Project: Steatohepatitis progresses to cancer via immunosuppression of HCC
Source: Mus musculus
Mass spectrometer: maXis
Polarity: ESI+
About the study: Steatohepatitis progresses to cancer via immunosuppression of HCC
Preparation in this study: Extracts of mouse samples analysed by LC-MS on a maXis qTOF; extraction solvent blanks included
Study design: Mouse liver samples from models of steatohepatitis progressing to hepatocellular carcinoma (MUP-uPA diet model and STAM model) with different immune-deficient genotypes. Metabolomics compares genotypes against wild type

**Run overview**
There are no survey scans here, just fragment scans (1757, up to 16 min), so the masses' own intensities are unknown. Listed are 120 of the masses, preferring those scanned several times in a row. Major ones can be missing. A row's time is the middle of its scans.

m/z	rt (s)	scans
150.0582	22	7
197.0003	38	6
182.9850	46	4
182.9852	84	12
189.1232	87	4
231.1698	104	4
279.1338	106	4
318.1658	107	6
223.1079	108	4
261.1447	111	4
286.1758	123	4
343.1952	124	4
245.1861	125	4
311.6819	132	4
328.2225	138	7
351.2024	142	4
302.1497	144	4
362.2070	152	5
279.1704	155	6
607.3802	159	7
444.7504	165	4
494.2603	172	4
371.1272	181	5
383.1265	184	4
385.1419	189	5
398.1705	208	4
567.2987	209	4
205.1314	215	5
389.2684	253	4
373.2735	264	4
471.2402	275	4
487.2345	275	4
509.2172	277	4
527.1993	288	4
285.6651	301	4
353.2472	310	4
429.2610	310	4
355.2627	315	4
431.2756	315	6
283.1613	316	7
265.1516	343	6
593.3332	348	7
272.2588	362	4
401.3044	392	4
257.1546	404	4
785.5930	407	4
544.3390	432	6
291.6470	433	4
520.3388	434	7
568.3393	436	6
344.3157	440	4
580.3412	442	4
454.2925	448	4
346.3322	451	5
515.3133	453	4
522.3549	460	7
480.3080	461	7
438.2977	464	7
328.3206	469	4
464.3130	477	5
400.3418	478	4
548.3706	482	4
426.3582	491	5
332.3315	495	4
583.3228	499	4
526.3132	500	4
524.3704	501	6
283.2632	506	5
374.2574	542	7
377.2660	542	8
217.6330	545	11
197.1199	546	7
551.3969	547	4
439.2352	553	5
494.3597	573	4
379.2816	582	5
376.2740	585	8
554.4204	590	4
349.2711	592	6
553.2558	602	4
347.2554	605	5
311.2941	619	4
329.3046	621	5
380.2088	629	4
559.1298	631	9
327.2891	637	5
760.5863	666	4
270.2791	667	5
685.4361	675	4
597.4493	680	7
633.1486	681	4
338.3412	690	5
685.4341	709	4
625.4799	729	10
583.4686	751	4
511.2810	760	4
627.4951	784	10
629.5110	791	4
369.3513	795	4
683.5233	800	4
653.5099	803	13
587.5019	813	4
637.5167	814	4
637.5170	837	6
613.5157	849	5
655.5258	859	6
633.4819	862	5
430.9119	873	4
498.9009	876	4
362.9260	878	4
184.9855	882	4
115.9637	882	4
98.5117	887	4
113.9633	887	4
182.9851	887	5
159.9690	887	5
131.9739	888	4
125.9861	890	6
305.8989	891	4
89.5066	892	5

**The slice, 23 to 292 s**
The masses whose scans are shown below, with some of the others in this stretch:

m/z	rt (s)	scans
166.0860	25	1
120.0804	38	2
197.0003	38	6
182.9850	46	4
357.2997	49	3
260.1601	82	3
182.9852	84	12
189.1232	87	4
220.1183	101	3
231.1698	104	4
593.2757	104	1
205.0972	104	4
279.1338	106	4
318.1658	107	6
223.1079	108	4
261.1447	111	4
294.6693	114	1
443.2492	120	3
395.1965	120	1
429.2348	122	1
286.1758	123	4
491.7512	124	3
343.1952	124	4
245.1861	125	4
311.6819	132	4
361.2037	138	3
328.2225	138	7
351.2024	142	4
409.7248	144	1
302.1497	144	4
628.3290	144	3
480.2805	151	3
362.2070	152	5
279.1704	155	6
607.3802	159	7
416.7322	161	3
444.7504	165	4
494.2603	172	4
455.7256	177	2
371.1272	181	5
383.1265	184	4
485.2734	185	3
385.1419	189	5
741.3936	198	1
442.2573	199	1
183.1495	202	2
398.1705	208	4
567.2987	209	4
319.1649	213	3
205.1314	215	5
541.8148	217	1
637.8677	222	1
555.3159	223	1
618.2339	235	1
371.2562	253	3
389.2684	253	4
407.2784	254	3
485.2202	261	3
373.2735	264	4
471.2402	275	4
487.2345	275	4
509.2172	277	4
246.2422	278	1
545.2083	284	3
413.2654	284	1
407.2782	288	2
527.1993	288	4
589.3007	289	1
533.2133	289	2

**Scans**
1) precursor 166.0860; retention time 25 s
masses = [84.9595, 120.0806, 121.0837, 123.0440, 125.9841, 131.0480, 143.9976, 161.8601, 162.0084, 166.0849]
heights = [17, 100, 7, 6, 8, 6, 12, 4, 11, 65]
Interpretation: The ion is C9H12NO2+. Estimated probability 1.00.
Assigned peaks:
166.0849: precursor
131.0480: C9H7O+ (loss of H2O + NH3)
123.0440: C7H7O2+ (loss of C2H5N)
120.0806: C8H10N+ (loss of CH2O2)
Ranked candidates:
29% Cinnamic acid, O=C(O)C=Cc1ccccc1 as [M+NH4]+
8% Phenylalanine, NC(Cc1ccccc1)C(=O)O as [M+H]+
63% something else

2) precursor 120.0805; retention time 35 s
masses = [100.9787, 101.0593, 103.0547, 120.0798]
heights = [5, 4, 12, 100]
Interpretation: The ion is C8H10N+. Estimated probability 0.98.
Assigned peaks:
120.0798: precursor
103.0547: C8H7+ (loss of NH3)

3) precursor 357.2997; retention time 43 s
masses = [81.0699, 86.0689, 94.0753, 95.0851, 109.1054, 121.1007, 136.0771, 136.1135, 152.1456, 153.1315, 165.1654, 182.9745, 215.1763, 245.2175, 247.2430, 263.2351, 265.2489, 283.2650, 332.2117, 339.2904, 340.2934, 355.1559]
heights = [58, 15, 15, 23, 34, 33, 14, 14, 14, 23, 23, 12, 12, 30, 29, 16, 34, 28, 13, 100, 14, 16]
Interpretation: Tentatively the lipid MG 18:1 (C21H40O4, [M+H]+). Some main peaks are unassigned, so the spectrum may be mixed.

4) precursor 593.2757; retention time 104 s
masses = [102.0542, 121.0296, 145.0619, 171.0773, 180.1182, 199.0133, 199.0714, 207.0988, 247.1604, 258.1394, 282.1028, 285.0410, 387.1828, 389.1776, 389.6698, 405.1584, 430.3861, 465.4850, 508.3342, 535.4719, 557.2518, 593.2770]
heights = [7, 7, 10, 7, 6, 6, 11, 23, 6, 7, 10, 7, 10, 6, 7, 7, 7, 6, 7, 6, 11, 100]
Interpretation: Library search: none. No confident formula. Mass differences fit 2 H2O to 557.2518. Fragments with one fitting formula: 102.0542 C4H8NO2+.

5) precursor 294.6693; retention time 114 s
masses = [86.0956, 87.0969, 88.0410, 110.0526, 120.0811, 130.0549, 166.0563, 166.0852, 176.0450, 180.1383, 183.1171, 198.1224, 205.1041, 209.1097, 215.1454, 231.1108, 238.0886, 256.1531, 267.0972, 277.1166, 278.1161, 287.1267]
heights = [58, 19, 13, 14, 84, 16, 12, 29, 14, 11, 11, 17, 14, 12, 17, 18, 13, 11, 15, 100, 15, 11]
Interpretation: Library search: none. No confident formula. Fragments with one fitting formula: 86.0956 C5H12N+. Commonly read as 86.0956 (leucine or isoleucine immonium), though other structures fit.

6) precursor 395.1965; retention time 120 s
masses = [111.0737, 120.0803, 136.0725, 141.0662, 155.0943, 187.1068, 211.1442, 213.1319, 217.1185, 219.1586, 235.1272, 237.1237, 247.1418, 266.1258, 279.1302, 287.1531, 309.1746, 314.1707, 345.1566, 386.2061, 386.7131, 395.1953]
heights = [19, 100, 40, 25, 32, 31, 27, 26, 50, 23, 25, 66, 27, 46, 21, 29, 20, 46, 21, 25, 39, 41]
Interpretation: C23H27N2O4+; most likely C23H26N2O4 as [M+H]+. No structure assigned. Estimated probability 0.80.
Assigned peaks:
395.1953: precursor
287.1531: C20H19N2+
266.1258: C13H18N2O4+•
237.1237: C12H17N2O3+
217.1185: C9H17N2O4+
211.1442: C11H19N2O2+
187.1068: C8H15N2O3+
141.0662: C6H9N2O2+
120.0803: C8H10N+

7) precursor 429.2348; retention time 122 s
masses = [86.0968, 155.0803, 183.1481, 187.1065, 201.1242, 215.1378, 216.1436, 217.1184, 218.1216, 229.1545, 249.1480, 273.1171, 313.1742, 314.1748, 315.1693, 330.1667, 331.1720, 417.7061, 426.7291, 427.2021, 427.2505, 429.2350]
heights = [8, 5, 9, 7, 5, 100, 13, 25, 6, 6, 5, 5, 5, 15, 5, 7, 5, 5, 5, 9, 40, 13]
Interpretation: C19H33N4O7+; most likely C19H32N4O7 as [M+H]+. No structure assigned. Estimated probability 0.93.
Assigned peaks:
429.2350: precursor
315.1693: C18H23N2O3+
314.1748: C17H22N4O2+•
313.1742: C15H25N2O5+
249.1480: C15H21O3+
229.1545: C11H21N2O3+
217.1184: C9H17N2O4+
215.1378: C10H19N2O3+
187.1065: C8H15N2O3+
183.1481: C10H19N2O+
155.0803: C7H11N2O2+
86.0968: C5H12N+

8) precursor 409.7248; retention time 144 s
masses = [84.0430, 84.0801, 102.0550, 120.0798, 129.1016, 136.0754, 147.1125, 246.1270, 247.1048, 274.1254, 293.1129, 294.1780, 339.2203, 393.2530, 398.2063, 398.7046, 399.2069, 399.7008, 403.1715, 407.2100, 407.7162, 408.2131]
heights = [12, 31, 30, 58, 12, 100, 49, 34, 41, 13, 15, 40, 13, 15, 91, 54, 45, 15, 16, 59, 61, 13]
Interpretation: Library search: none. No confident formula. Fragments with one fitting formula: 147.1125 C6H15N2O2+, 120.0798 C8H10N+, 102.0550 C4H8NO2+, 84.0801 C5H10N+. Commonly read as 120.0798 (phenylalanine immonium), 84.0801 (lysine or pipecolate immonium), though other structures fit.

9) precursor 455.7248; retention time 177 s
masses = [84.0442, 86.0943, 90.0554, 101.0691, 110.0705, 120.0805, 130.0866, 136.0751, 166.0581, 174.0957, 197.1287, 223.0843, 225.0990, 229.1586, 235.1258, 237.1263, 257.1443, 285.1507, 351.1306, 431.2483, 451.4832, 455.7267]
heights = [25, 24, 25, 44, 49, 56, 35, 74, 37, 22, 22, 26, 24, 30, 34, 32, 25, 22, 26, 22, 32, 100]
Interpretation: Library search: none. No confident formula. Fragments with one fitting formula: 130.0866 C6H12NO2+, 120.0805 C8H10N+, 110.0705 C5H8N3+, 90.0554 C3H8NO2+, 84.0442 C4H6NO+. Commonly read as 120.0805 (phenylalanine immonium), 110.0705 (histidine immonium), 84.0442 (glutamate or glutamine fragment), though other structures fit.

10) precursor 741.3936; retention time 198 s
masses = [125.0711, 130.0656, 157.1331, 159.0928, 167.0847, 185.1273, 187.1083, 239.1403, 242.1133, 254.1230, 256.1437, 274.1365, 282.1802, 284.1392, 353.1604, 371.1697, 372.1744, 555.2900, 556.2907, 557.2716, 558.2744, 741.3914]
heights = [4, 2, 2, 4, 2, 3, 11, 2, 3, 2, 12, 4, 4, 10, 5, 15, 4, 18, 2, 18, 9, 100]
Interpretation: C36H53N8O9+; most likely C36H52N8O9 as [M+H]+. No structure assigned. Estimated probability 0.92. Class: Polypeptides.
Assigned peaks:
741.3914: precursor
284.1392: C16H18N3O2+
282.1802: C14H24N3O3+
274.1365: C6H20N5O7+
256.1437: C15H18N3O+
239.1403: C15H17N3+•
187.1083: C8H15N2O3+
185.1273: C9H17N2O2+
167.0847: C13H11+
157.1331: C8H17N2O+
130.0656: C9H8N+
125.0711: C6H9N2O+

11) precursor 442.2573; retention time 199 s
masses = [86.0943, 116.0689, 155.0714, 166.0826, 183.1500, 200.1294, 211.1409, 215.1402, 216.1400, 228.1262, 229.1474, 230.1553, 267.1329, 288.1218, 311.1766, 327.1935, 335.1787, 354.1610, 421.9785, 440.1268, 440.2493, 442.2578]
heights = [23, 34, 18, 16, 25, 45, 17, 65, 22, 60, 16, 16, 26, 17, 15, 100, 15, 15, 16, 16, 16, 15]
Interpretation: Tentative composition C21H36N3O7+. A better scan would help confirm this.

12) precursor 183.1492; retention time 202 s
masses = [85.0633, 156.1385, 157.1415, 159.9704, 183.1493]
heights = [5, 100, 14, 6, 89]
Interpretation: C10H19N2O+; most likely C10H18N2O as [M+H]+. No structure assigned. Estimated probability 0.90.
Assigned peaks:
183.1493: precursor
156.1385: C9H18NO+ (loss of HCN)

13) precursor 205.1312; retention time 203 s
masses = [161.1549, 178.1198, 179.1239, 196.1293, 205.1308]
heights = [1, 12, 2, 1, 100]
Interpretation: The ion is C10H18N2NaO+. Estimated probability 0.94.
Assigned peaks:
205.1308: precursor
178.1198: C9H17NNaO+ (loss of HCN)

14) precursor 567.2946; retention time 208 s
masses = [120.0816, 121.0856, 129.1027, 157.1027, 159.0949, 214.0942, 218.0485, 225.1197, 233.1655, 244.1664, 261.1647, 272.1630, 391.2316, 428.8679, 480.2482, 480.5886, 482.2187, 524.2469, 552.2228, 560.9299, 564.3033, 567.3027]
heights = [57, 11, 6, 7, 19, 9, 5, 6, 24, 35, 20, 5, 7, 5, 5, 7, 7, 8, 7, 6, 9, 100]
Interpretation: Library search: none. No confident formula. Fragments with one fitting formula: 129.1027 C6H13N2O+.

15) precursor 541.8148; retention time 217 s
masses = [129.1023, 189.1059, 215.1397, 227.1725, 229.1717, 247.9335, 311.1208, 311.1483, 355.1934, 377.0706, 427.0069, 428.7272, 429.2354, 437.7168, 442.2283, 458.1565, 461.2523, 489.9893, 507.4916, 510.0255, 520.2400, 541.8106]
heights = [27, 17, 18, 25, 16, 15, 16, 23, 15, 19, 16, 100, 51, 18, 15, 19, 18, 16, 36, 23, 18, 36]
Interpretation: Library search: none. No confident formula. Fragments with one fitting formula: 129.1023 C6H13N2O+.

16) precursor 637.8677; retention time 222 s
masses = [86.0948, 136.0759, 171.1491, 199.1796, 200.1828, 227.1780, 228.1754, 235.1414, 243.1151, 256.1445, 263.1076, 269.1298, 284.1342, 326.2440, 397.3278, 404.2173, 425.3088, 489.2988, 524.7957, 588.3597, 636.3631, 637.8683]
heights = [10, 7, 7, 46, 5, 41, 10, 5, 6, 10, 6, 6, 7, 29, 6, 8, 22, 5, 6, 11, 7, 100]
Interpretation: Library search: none. No confident formula. Fragments with one fitting formula: 171.1491 C9H19N2O+, 136.0759 C8H10NO+. Commonly read as 136.0759 (tyrosine immonium), though other structures fit.

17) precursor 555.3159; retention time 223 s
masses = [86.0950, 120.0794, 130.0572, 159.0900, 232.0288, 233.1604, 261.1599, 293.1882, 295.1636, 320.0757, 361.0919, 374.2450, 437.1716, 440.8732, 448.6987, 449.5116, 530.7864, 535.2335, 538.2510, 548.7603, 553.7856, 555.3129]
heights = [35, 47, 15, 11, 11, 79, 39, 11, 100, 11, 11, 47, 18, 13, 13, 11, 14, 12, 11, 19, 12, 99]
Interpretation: Tentative composition C30H43N4O6+.

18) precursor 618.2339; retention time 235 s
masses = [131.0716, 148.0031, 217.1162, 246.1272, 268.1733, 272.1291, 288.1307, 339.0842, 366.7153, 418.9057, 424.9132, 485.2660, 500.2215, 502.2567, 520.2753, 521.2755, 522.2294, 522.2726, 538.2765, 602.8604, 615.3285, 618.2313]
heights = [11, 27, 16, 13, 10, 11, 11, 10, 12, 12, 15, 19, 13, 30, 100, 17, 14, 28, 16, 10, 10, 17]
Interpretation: Tentative composition C26H45NNaO10S2+. A better scan would help confirm this. Estimated probability 0.57.
Assigned peaks:
618.2313: precursor
538.2765: C26H43NaO10+•
521.2755: C25H45O9S+ (loss of CNNaOS)
268.1733: C15H26NOS+
Ranked candidates for C26H45NO10S2 [M+Na]+:
18% 3-Sulfocholyltaurine, CC(CCC(=O)NCCS(=O)(=O)O)C1CCC2C3C(O)CC4CC(OS(=O)(=O)O)CCC4(C)C3CC(O)C12C
82% something else

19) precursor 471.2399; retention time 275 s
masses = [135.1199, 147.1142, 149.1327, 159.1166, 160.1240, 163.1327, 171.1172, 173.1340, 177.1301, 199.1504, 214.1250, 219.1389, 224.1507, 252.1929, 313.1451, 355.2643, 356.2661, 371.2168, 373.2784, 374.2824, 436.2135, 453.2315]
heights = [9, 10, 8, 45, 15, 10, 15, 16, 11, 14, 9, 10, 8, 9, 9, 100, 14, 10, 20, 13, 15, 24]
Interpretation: The ion is C24H39O7S+. Estimated probability 0.96. Class: Steroids and steroid derivatives.
Assigned peaks:
453.2315: C24H37O6S+ (loss of H2O)
374.2824: C24H38O3+•
355.2643: C21H39O2S+
313.1451: C16H25O4S+
199.1504: C12H23S+
177.1301: C9H21OS+
171.1172: C13H15+
163.1327: C8H19O3+
160.1240: C12H16+•
159.1166: C12H15+
149.1327: C11H17+

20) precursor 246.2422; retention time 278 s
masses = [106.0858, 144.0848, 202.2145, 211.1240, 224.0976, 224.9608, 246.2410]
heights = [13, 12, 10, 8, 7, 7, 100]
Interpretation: The ion is C14H32NO2+.

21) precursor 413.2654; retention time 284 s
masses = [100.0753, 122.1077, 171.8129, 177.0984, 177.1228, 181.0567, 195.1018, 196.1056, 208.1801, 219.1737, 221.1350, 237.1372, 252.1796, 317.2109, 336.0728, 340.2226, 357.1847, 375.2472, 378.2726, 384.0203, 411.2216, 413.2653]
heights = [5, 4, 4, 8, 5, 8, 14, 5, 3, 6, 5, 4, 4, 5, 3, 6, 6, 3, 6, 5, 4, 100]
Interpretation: Tentative composition C24H38NaO4+.

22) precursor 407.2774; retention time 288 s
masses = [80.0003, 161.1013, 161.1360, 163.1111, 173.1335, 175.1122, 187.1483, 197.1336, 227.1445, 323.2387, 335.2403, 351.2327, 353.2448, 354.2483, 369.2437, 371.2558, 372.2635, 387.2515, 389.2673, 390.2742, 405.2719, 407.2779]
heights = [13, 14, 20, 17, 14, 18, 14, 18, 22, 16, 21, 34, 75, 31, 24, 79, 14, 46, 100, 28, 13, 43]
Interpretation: C24H39O5+; most likely C24H38O5 as [M+H]+. No structure assigned. Estimated probability 0.84. Class: Steroids and steroid derivatives.
Assigned peaks:
390.2742: C24H38O4+•
389.2673: C24H37O4+ (loss of H2O)
372.2635: C24H36O3+•
371.2558: C24H35O3+ (loss of 2 H2O)
353.2448: C24H33O2+ (loss of 3 H2O)
187.1483: C14H19+
175.1122: C12H15O+
163.1111: C11H15O+

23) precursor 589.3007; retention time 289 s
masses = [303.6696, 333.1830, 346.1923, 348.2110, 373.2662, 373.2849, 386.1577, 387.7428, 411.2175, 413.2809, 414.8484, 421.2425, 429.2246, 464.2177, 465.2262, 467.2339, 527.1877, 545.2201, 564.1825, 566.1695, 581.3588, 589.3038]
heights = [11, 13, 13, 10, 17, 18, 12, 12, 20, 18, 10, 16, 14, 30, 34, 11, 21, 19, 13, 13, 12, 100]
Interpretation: Tentative composition C33H41N4O6+. A better scan would help confirm this. Estimated probability 0.79.
Assigned peaks:
589.3038: precursor
467.2339: C30H31N2O3+
465.2262: C28H33O6+
464.2177: C26H30N3O5+
421.2425: C21H33N4O5+
348.2110: C15H30N3O6+
Ranked candidates for C33H40N4O6 [M+H]+:
18% C=CC1=C(C)C(CC2=NC(=Cc3[nH]c(CC4NC(=O)C(C)=C4CC)c(C)c3CCC(=O)O)C(CCC(=O)O)=C2C)NC1=O
3% CCC1=C(C)C(C=c2[nH]c(=Cc3[nH]c(CC4NC(=O)C(C)=C4CC)c(C)c3CCC(=O)O)c(CCC(=O)O)c2C)=NC1=O
79% something else

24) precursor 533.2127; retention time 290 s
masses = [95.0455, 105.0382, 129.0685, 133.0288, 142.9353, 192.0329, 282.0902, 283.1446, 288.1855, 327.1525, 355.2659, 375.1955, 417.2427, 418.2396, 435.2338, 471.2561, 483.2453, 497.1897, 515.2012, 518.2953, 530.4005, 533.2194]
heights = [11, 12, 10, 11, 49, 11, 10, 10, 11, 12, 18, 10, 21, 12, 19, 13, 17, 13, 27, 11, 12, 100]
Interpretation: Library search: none. No confident formula. Mass differences fit H2O to 515.2012, 2 H2O to 497.1897, H3PO4 to 435.2338.

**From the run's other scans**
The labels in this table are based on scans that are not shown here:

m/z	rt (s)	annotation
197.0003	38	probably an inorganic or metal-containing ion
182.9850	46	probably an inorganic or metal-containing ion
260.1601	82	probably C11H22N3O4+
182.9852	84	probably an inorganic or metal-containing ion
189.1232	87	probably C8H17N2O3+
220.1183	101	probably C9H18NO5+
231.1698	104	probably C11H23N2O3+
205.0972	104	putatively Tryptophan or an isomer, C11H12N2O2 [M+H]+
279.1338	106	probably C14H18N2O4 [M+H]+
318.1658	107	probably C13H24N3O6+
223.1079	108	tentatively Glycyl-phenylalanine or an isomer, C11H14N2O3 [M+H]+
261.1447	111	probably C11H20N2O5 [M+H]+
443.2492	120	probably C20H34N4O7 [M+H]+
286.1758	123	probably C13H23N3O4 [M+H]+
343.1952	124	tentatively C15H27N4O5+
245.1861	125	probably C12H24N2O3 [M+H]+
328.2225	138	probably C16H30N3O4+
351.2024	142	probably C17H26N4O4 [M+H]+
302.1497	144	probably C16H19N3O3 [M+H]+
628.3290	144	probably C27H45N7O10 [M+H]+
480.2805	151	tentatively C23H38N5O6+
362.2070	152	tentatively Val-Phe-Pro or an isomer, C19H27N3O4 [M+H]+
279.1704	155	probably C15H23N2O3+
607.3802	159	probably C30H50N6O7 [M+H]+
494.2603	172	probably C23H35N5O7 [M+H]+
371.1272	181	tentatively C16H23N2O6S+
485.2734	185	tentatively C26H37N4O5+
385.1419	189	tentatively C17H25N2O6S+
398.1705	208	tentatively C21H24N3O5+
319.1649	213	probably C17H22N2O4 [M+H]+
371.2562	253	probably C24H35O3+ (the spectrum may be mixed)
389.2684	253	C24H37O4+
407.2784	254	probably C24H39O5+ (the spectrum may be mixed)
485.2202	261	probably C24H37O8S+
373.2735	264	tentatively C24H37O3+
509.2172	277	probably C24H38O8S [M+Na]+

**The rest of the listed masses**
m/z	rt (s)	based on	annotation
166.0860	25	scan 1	C9H12NO2+
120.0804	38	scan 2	C8H10N+
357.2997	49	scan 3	tentatively MG 18:1, C21H40O4 [M+H]+ (the spectrum may be mixed)
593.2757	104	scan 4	not assigned
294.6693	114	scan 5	not assigned
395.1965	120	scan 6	probably C23H26N2O4 [M+H]+
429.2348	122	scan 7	probably C19H32N4O7 [M+H]+
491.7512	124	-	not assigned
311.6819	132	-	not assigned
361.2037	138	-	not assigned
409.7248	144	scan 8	not assigned
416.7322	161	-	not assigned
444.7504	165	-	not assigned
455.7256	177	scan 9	not assigned
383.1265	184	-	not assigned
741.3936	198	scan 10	probably C36H52N8O9 [M+H]+
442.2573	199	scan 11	tentatively C21H36N3O7+
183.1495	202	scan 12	probably C10H18N2O [M+H]+
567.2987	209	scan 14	not assigned
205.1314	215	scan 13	C10H18N2NaO+
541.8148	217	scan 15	not assigned
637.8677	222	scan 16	not assigned
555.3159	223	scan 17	tentatively C30H43N4O6+
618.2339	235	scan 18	tentatively C26H45NNaO10S2+
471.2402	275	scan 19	C24H39O7S+
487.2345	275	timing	probably [M+H]+ of the molecule that gives 509.2172 (C24H38O8S)
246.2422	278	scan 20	probably C14H32NO2+
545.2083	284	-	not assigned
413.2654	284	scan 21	tentatively C24H38NaO4+
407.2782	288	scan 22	probably C24H38O5 [M+H]+
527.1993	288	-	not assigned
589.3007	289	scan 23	tentatively C33H41N4O6+
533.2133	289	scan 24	not assigned

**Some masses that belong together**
- At 277 s, 2 masses probably come from one molecule, C24H38O8S: 509.2172 [M+Na]+ and 487.2345 [M+H]+.